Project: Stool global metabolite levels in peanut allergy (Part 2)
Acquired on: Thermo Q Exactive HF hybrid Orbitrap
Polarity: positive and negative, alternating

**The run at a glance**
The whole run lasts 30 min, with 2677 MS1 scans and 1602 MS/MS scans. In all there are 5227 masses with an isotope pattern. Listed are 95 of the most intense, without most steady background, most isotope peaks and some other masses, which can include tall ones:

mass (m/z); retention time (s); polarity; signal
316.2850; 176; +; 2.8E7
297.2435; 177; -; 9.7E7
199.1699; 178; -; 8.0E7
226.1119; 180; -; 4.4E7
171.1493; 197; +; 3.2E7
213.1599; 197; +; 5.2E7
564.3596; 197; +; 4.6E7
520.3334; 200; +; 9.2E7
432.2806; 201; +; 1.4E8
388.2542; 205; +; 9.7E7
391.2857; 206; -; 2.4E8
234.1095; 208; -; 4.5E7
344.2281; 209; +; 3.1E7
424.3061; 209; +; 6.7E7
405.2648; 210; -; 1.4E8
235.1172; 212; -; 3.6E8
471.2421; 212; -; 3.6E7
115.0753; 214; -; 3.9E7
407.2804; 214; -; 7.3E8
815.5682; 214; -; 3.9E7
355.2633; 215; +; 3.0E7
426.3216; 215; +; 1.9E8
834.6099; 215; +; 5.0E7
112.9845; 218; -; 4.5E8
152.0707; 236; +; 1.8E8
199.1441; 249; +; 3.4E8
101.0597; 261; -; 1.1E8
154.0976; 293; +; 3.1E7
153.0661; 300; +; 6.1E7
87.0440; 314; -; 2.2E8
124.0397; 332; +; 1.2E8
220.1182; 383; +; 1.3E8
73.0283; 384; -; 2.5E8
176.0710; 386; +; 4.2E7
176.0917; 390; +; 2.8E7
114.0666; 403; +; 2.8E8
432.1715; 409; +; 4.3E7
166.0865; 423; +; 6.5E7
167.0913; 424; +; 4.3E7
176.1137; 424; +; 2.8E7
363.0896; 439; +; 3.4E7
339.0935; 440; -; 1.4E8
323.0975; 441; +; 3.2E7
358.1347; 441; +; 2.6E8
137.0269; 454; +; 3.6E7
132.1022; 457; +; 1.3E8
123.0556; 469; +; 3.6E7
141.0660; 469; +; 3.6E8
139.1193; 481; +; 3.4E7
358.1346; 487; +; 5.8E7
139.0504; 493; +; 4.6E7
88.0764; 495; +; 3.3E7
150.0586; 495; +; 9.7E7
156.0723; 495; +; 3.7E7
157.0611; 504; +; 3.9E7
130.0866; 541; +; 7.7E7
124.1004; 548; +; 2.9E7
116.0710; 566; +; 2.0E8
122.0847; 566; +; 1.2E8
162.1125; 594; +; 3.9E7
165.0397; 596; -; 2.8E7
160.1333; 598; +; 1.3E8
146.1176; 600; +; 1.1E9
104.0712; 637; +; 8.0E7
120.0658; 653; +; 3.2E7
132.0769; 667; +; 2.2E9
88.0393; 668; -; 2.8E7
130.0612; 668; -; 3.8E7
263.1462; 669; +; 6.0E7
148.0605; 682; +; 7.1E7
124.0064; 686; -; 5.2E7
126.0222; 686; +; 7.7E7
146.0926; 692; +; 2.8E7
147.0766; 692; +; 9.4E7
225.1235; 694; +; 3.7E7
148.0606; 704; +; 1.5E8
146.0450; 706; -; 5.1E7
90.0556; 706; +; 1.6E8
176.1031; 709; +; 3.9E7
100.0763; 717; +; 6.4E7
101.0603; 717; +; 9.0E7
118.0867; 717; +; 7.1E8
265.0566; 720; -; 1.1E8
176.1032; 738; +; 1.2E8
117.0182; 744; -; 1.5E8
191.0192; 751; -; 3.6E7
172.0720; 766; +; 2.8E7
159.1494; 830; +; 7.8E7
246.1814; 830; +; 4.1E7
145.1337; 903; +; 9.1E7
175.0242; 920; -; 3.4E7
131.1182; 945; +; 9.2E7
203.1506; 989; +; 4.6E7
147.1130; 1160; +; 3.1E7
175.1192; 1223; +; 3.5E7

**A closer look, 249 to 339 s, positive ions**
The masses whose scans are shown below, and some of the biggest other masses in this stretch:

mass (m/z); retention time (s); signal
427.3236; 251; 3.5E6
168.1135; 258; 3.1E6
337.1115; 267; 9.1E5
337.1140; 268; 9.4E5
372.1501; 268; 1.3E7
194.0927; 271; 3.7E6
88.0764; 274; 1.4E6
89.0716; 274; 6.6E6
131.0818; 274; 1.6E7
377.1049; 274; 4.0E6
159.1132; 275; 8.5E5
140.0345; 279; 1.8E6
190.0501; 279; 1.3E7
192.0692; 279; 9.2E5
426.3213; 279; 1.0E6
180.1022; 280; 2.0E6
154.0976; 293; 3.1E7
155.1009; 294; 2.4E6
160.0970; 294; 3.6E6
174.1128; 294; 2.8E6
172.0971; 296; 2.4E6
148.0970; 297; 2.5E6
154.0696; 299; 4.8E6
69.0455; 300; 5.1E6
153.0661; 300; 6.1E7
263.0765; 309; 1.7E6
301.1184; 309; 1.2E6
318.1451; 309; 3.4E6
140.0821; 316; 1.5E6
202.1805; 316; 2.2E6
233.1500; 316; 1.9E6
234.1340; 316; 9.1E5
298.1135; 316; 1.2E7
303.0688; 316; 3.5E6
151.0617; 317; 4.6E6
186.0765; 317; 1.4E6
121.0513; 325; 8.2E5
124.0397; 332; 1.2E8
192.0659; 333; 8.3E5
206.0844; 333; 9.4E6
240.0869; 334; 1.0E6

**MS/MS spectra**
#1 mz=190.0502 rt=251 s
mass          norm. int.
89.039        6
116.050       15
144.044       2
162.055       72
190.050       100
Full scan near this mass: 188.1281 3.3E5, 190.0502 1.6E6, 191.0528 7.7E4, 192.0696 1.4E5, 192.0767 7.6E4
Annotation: Likely Kynurenic acid, O=C(O)c1cc(=O)c2ccccc2[nH]1 (C10H7NO3, [M+H]+). (p = 0.81).
Peak assignments: m/z 190.050 C10H8NO3+ (precursor); m/z 162.055 C9H8NO2+ (CO lost); m/z 116.050 C8H6N+ (C2H2O3 lost); m/z 89.039 C7H5+
Structure candidates for C10H7NO3 [M+H]+, most likely first: Kynurenic acid, O=C(O)c1cc(=O)c2ccccc2[nH]1, p=0.81; 8-hydroxy-2-quinolinecarboxylic acid, O=C(O)c1ccc2cccc(O)c2n1, p=0.03; other, p=0.16

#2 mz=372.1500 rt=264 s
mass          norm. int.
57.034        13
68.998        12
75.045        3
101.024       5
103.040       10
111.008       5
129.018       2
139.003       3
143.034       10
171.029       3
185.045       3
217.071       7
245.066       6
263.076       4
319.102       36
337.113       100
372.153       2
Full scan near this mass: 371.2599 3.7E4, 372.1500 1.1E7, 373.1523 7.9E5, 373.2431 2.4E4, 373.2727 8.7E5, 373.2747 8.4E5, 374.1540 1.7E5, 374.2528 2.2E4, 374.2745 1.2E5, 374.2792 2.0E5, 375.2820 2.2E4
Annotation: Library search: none. No formula scored well. Neutral losses: H2O + NH3 to 337.113. Small ions: 111.008 C5H3O3+, 103.040 C4H7O3+, 101.024 C4H5O3+.

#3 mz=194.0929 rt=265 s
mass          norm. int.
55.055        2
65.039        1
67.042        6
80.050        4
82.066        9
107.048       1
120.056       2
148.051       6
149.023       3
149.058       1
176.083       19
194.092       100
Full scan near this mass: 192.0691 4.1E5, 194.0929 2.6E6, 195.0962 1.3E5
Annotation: Ion formula probably C9H12N3O2+. (p = 0.62).
Peak assignments: m/z 194.092 C9H12N3O2+ (precursor); m/z 176.083 C9H10N3O+ (H2O lost); m/z 148.051 C7H6N3O+ (C2H6O lost); m/z 120.056 C6H6N3+ (C3H6O2 lost); m/z 82.066 C5H8N+; m/z 80.050 C5H6N+; m/z 55.055 C4H7+

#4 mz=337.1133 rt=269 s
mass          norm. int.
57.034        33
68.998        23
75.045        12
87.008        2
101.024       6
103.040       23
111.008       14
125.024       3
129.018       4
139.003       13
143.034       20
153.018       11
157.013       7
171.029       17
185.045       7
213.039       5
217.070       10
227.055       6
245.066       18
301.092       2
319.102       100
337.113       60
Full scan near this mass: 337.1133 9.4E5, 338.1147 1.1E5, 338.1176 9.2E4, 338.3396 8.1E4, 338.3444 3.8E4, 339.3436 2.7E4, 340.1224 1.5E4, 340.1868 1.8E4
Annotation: Ion formula probably C13H21O10+. (p = 0.52).
Peak assignments: m/z 337.113 C13H21O10+ (precursor); m/z 319.102 C13H19O9+ (H2O lost); m/z 245.066 C10H13O7+ (C3H8O3 lost); m/z 227.055 C10H11O6+; m/z 185.045 C8H9O5+; m/z 171.029 C7H7O5+; m/z 157.013 C6H5O5+; m/z 153.018 C7H5O4+; m/z 143.034 C6H7O4+; m/z 111.008 C5H3O3+; m/z 103.040 C4H7O3+; m/z 101.024 C4H5O3+; m/z 75.045 C3H7O2+; m/z 68.998 C3HO2+; m/z 57.034 C3H5O+

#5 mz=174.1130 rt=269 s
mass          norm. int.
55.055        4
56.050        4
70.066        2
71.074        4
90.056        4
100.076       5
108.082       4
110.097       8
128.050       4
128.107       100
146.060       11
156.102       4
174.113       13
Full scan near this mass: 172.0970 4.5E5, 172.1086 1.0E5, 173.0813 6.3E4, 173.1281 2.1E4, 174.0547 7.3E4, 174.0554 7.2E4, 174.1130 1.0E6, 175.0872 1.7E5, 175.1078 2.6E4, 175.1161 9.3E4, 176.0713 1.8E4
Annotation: Likely formula C8H15NO3 ([M+H]+, ion C8H16NO3+). (p = 0.95). Likely class: Carboxylic acids and derivatives.
Peak assignments: m/z 174.113 C8H16NO3+ (precursor); m/z 128.107 C7H14NO+ (CH2O2 lost); m/z 110.097 C7H12N+ (CH2O2 + H2O lost); m/z 108.082 C7H10N+; m/z 100.076 C5H10NO+ (C3H6O2 lost); m/z 56.050 C3H6N+; m/z 55.055 C4H7+
Structure candidates for C8H15NO3 [M+H]+, most likely first: 3-methyl-2-(2-oxopropylamino)butanoic acid, CC(=O)CNC(C(=O)O)C(C)C, p=0.44; 2,6,6-trimethylmorpholine-3-carboxylic acid, CC1OC(C)(C)CNC1C(=O)O, p=0.07; CC(C=O)NC(C(=O)O)C(C)C, p=0.05; other, p=0.44

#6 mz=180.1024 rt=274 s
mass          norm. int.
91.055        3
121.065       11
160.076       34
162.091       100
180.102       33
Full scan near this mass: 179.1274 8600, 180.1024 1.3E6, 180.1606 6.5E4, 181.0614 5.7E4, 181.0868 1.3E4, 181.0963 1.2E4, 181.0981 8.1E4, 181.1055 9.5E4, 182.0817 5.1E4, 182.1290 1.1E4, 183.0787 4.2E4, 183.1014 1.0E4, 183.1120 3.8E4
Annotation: Ion formula C10H14NO2+; adduct and structure open. (p = 0.93).
Peak assignments: m/z 180.102 C10H14NO2+ (precursor); m/z 162.091 C10H12NO+ (H2O lost); m/z 121.065 C8H9O+ (C2H5NO lost)

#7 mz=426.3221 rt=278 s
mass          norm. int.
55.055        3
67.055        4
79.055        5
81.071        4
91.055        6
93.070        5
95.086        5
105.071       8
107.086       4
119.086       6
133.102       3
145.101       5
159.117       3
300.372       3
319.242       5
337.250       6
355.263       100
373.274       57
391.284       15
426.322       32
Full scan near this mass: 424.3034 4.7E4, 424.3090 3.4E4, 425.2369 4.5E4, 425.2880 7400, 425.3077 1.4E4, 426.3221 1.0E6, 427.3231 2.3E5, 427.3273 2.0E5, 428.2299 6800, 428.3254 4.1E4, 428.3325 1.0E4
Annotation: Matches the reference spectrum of cholic acid. Formula C24H40O5, ion [M+NH4]+, structure CC(CCC(=O)O)C1CCC2C3C(O)CC4CC(O)CCC4(C)C3CC(O)C12C.
Peak assignments: m/z 426.322 C24H44NO5+ (precursor); m/z 373.274 C24H37O3+ (2 H2O + NH3 lost); m/z 355.263 C24H35O2+; m/z 159.117 C12H15+; m/z 145.101 C11H13+; m/z 133.102 C10H13+; m/z 119.086 C9H11+; m/z 107.086 C8H11+; m/z 105.071 C8H9+; m/z 95.086 C7H11+; m/z 93.070 C7H9+; m/z 91.055 C7H7+; m/z 81.071 C6H9+; m/z 79.055 C6H7+; m/z 67.055 C5H7+; m/z 55.055 C4H7+

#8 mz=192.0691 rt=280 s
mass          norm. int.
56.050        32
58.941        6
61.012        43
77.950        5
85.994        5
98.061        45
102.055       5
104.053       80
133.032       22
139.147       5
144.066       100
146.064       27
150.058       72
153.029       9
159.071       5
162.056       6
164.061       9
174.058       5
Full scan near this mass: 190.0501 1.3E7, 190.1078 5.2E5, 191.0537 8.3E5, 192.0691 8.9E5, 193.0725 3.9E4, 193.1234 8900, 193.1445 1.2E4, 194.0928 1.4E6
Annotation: Level 2: N-acetyl-dl-methionine | C7H13NO3S | [M+H]+ | CSCCC(NC(C)=O)C(=O)O Ambiguous: CCCC(=O)NC(CS)C(=O)O fits too. Compound class: Carboxylic acids and derivatives.
Peak assignments: m/z 150.058 C5H12NO2S+ (C2H2O lost); m/z 146.064 C6H12NOS+ (CH2O2 lost); m/z 144.066 C6H10NO3+ (CH4S lost); m/z 133.032 C5H9O2S+ (C2H5NO lost); m/z 104.053 C4H10NS+ (C3H4O3 lost); m/z 102.055 C4H8NO2+ (C3H6OS lost); m/z 98.061 C5H8NO+ (C2H6O2S lost); m/z 61.012 C2H5S+; m/z 56.050 C3H6N+

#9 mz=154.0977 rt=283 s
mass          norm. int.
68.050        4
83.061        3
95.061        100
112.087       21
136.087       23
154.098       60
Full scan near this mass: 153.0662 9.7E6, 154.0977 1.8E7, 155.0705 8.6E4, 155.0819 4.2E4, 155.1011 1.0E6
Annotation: Level 2: N-Acetylhistamine | C7H11N3O | [M+H]+ | CC(O)=NCCc1cnc[nH]1. Belongs to Organic acids and derivatives > Carboxylic acids and derivatives.
Peak assignments: m/z 154.098 C7H12N3O+ (precursor); m/z 136.087 C7H10N3+ (H2O lost); m/z 112.087 C5H10N3+ (C2H2O lost); m/z 95.061 C5H7N2+ (piece *CCc1cnc[nH]1); m/z 83.061 C4H7N2+ (piece *Cc1cnc[nH]1); m/z 68.050 C4H6N+ (C3H6N2O lost)

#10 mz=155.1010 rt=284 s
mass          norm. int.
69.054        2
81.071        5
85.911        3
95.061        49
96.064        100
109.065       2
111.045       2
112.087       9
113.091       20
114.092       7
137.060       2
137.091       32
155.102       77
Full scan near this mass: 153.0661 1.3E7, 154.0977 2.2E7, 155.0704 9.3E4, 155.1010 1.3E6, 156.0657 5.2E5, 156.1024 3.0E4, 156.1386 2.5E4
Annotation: Ion formula C7H12N3O+; adduct and structure open. What was isolated is the M+1 isotope of that ion.

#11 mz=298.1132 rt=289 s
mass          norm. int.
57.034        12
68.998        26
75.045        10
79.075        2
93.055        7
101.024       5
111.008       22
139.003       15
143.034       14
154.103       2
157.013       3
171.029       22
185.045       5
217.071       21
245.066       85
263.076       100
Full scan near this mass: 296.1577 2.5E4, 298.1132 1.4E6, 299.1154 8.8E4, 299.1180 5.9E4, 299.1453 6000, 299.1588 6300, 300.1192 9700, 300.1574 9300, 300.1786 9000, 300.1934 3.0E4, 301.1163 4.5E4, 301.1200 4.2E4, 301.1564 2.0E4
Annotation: Likely formula C10H16O9 ([M+NH4]+, ion C10H20NO9+). (p = 1.00).
Peak assignments: m/z 263.076 C10H15O8+ (H2O + NH3 lost); m/z 245.066 C10H13O7+ (2 H2O + NH3 lost); m/z 217.071 C9H13O6+; m/z 185.045 C8H9O5+; m/z 171.029 C7H7O5+; m/z 143.034 C6H7O4+; m/z 111.008 C5H3O3+; m/z 101.024 C4H5O3+; m/z 93.055 C3H9O3+; m/z 75.045 C3H7O2+; m/z 68.998 C3HO2+; m/z 57.034 C3H5O+

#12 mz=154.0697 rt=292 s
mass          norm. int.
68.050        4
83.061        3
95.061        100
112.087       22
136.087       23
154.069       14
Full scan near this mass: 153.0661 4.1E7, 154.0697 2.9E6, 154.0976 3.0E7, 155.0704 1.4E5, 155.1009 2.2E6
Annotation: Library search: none. No formula scored well. The spectrum may be mixed.

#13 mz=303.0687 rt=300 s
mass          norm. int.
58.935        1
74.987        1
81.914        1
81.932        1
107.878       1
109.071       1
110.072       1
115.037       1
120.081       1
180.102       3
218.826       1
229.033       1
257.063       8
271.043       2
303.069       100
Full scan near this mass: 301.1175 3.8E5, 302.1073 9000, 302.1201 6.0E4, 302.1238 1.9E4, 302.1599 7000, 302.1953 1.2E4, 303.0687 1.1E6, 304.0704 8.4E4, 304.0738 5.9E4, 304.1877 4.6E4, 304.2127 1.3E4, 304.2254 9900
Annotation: Comes out with scan 11, and the two masses fit one molecule, C10H16O9, as [M+NH4]+ there and [M+Na]+ here. Without that clue: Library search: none. No formula scored well. Neutral losses: CH4O to 271.043, CH2O2 to 257.063. Small ions: 110.072 C5H8N3+.

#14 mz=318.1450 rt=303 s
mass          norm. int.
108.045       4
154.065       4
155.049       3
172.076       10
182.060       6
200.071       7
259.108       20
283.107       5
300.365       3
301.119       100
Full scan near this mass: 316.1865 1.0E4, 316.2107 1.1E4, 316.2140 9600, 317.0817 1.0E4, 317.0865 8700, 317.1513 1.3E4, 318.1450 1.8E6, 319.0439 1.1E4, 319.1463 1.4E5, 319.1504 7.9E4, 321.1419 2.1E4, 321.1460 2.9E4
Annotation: [M+NH4]+ of C16H16N2O4; best candidate, uncertain: CC(=O)Nc1ccc(O)c(-c2cc(NC(C)=O)ccc2O)c1. (p = 0.57).
Peak assignments: m/z 301.119 C16H17N2O4+ (NH3 lost); m/z 259.108 C14H15N2O3+ (C2H5NO lost); m/z 200.071 C12H10NO2+; m/z 182.060 C12H8NO+; m/z 172.076 C11H10NO+; m/z 108.045 C6H6NO+
Structure candidates for C16H16N2O4 [M+NH4]+, most likely first: CC(=O)Nc1ccc(O)c(-c2cc(NC(C)=O)ccc2O)c1, p=0.57; CC(=O)Nc1cc(-c2ccc(O)c(NC(C)=O)c2)ccc1O, p=0.08; other, p=0.35

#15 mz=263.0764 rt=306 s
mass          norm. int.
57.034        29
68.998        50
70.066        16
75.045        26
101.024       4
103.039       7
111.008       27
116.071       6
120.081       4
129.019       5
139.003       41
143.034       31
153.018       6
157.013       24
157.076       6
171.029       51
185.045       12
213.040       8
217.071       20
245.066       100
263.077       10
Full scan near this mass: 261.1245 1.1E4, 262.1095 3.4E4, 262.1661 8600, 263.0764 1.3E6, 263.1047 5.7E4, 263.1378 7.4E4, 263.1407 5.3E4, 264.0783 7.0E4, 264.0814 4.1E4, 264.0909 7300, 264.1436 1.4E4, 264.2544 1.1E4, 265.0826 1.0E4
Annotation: Precursor ion composition C10H15O8+; no structure assigned.
Peak assignments: m/z 263.077 C10H15O8+ (precursor); m/z 245.066 C10H13O7+ (H2O lost); m/z 217.071 C9H13O6+ (CH2O2 lost); m/z 213.040 C9H9O6+; m/z 185.045 C8H9O5+ (C2H6O3 lost); m/z 171.029 C7H7O5+ (C3H8O3 lost); m/z 157.013 C6H5O5+; m/z 153.018 C7H5O4+; m/z 143.034 C6H7O4+; m/z 129.019 C5H5O4+; m/z 111.008 C5H3O3+; m/z 103.039 C4H7O3+; m/z 101.024 C4H5O3+; m/z 75.045 C3H7O2+; m/z 68.998 C3HO2+; m/z 57.034 C3H5O+

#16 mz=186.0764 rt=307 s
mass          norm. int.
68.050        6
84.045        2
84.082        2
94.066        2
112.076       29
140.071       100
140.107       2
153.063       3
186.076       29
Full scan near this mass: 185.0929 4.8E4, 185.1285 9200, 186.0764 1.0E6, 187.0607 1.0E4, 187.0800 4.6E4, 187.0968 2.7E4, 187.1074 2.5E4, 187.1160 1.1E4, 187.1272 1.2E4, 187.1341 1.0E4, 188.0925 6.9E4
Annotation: Likely formula C8H11NO4 ([M+H]+, ion C8H12NO4+). (p = 0.87).
Peak assignments: m/z 186.076 C8H12NO4+ (precursor); m/z 140.071 C7H10NO2+ (CH2O2 lost); m/z 112.076 C6H10NO+ (C2H2O3 lost); m/z 68.050 C4H6N+
Structure candidates for C8H11NO4 [M+H]+, most likely first: CC(=O)CN1C(=O)CCC1C(=O)O (in silico), p=0.09; 1-(2-oxopropanoyl)pyrrolidine-2-carboxylic acid, CC(=O)C(=O)N1CCCC1C(=O)O, p=0.05; other, p=0.86

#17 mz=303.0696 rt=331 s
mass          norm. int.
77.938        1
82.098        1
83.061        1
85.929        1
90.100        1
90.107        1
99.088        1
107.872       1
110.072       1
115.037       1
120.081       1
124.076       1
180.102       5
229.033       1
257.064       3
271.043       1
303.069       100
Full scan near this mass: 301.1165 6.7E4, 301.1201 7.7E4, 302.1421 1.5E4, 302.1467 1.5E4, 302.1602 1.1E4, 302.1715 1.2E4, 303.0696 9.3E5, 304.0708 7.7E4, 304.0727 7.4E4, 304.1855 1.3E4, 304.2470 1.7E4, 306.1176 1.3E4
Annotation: This mass peaks at the same time as that of scan 11, and the two masses fit one molecule, C10H16O9, as [M+NH4]+ there and [M+Na]+ here. From this scan alone: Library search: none. No formula scored well. Neutral losses: CH4O to 271.043, CH2O2 to 257.064. Small ions: 124.076 C7H10NO+, 110.072 C5H8N3+. Possible markers: 110.072 (histidine immonium).

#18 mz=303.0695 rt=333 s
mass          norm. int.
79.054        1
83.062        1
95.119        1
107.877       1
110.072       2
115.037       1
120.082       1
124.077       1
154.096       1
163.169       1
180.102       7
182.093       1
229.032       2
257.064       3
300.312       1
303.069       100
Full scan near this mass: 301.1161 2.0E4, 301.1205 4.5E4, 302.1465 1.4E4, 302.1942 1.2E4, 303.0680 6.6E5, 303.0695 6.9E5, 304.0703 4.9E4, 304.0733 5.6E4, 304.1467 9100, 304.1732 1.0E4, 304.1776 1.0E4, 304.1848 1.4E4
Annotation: This mass peaks at the same time as that of scan 11, and the two masses fit one molecule, C10H16O9, as [M+NH4]+ there and [M+Na]+ here. That would make the ion C10H16NaO9+.

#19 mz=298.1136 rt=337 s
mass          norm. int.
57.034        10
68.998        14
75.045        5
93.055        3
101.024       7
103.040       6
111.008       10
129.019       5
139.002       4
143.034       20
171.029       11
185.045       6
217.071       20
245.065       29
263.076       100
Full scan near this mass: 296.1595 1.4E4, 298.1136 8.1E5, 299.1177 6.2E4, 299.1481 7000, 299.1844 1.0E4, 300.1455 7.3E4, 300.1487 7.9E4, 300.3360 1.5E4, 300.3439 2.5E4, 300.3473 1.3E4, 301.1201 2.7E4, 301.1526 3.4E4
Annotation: Likely formula C10H16O9 ([M+NH4]+, ion C10H20NO9+). (p = 1.00).
Peak assignments: m/z 263.076 C10H15O8+ (H2O + NH3 lost); m/z 245.065 C10H13O7+ (2 H2O + NH3 lost); m/z 217.071 C9H13O6+; m/z 185.045 C8H9O5+; m/z 171.029 C7H7O5+; m/z 143.034 C6H7O4+; m/z 129.019 C5H5O4+; m/z 111.008 C5H3O3+; m/z 103.040 C4H7O3+; m/z 101.024 C4H5O3+; m/z 75.045 C3H7O2+; m/z 68.998 C3HO2+; m/z 57.034 C3H5O+

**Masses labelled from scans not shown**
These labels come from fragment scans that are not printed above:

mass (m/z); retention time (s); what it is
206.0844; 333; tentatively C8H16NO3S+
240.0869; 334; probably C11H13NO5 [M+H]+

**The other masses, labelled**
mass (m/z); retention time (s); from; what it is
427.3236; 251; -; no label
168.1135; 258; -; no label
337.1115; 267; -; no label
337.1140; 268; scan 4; tentatively C13H21O10+
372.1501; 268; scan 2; no label
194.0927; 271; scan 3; tentatively C9H12N3O2+
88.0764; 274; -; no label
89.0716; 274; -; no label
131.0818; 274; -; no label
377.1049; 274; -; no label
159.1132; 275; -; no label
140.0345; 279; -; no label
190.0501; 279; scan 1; likely Kynurenic acid, C10H7NO3 [M+H]+
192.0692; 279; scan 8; putatively N-acetyl-dl-methionine or an isomer, C7H13NO3S [M+H]+
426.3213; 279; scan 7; putatively cholic acid, C24H40O5 [M+NH4]+
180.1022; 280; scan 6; C10H14NO2+
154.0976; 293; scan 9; putatively N-Acetylhistamine, C7H11N3O [M+H]+
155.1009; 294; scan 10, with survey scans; probably an isotope peak of 154.0976
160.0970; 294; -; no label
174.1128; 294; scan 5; probably C8H15NO3 [M+H]+
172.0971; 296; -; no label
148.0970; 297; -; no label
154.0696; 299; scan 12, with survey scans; probably an isotope peak of 153.0661
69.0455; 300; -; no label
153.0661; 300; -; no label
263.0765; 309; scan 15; C10H15O8+
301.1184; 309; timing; probably [M+H]+ of the molecule that gives 318.1451 (tentatively CC(=O)Nc1ccc(O)c(-c2cc(NC(C)=O)ccc2O)c1)
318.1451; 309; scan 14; tentatively CC(=O)Nc1ccc(O)c(-c2cc(NC(C)=O)ccc2O)c1, C16H16N2O4 [M+NH4]+
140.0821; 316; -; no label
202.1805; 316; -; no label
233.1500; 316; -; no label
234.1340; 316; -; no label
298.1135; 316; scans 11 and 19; probably C10H16O9 [M+NH4]+
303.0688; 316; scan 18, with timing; probably [M+Na]+ of the molecule that gives 298.1135 (C10H16O9)
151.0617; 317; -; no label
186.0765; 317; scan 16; probably C8H11NO4 [M+H]+
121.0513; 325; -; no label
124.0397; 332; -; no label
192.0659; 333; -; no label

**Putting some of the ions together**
- At 309 s, 2 masses probably come from one molecule, tentatively CC(=O)Nc1ccc(O)c(-c2cc(NC(C)=O)ccc2O)c1 (C16H16N2O4): 318.1451 [M+NH4]+ and 301.1184 [M+H]+.
- At 316 s, 2 masses probably come from one molecule, C10H16O9: 298.1135 [M+NH4]+ and 303.0688 [M+Na]+.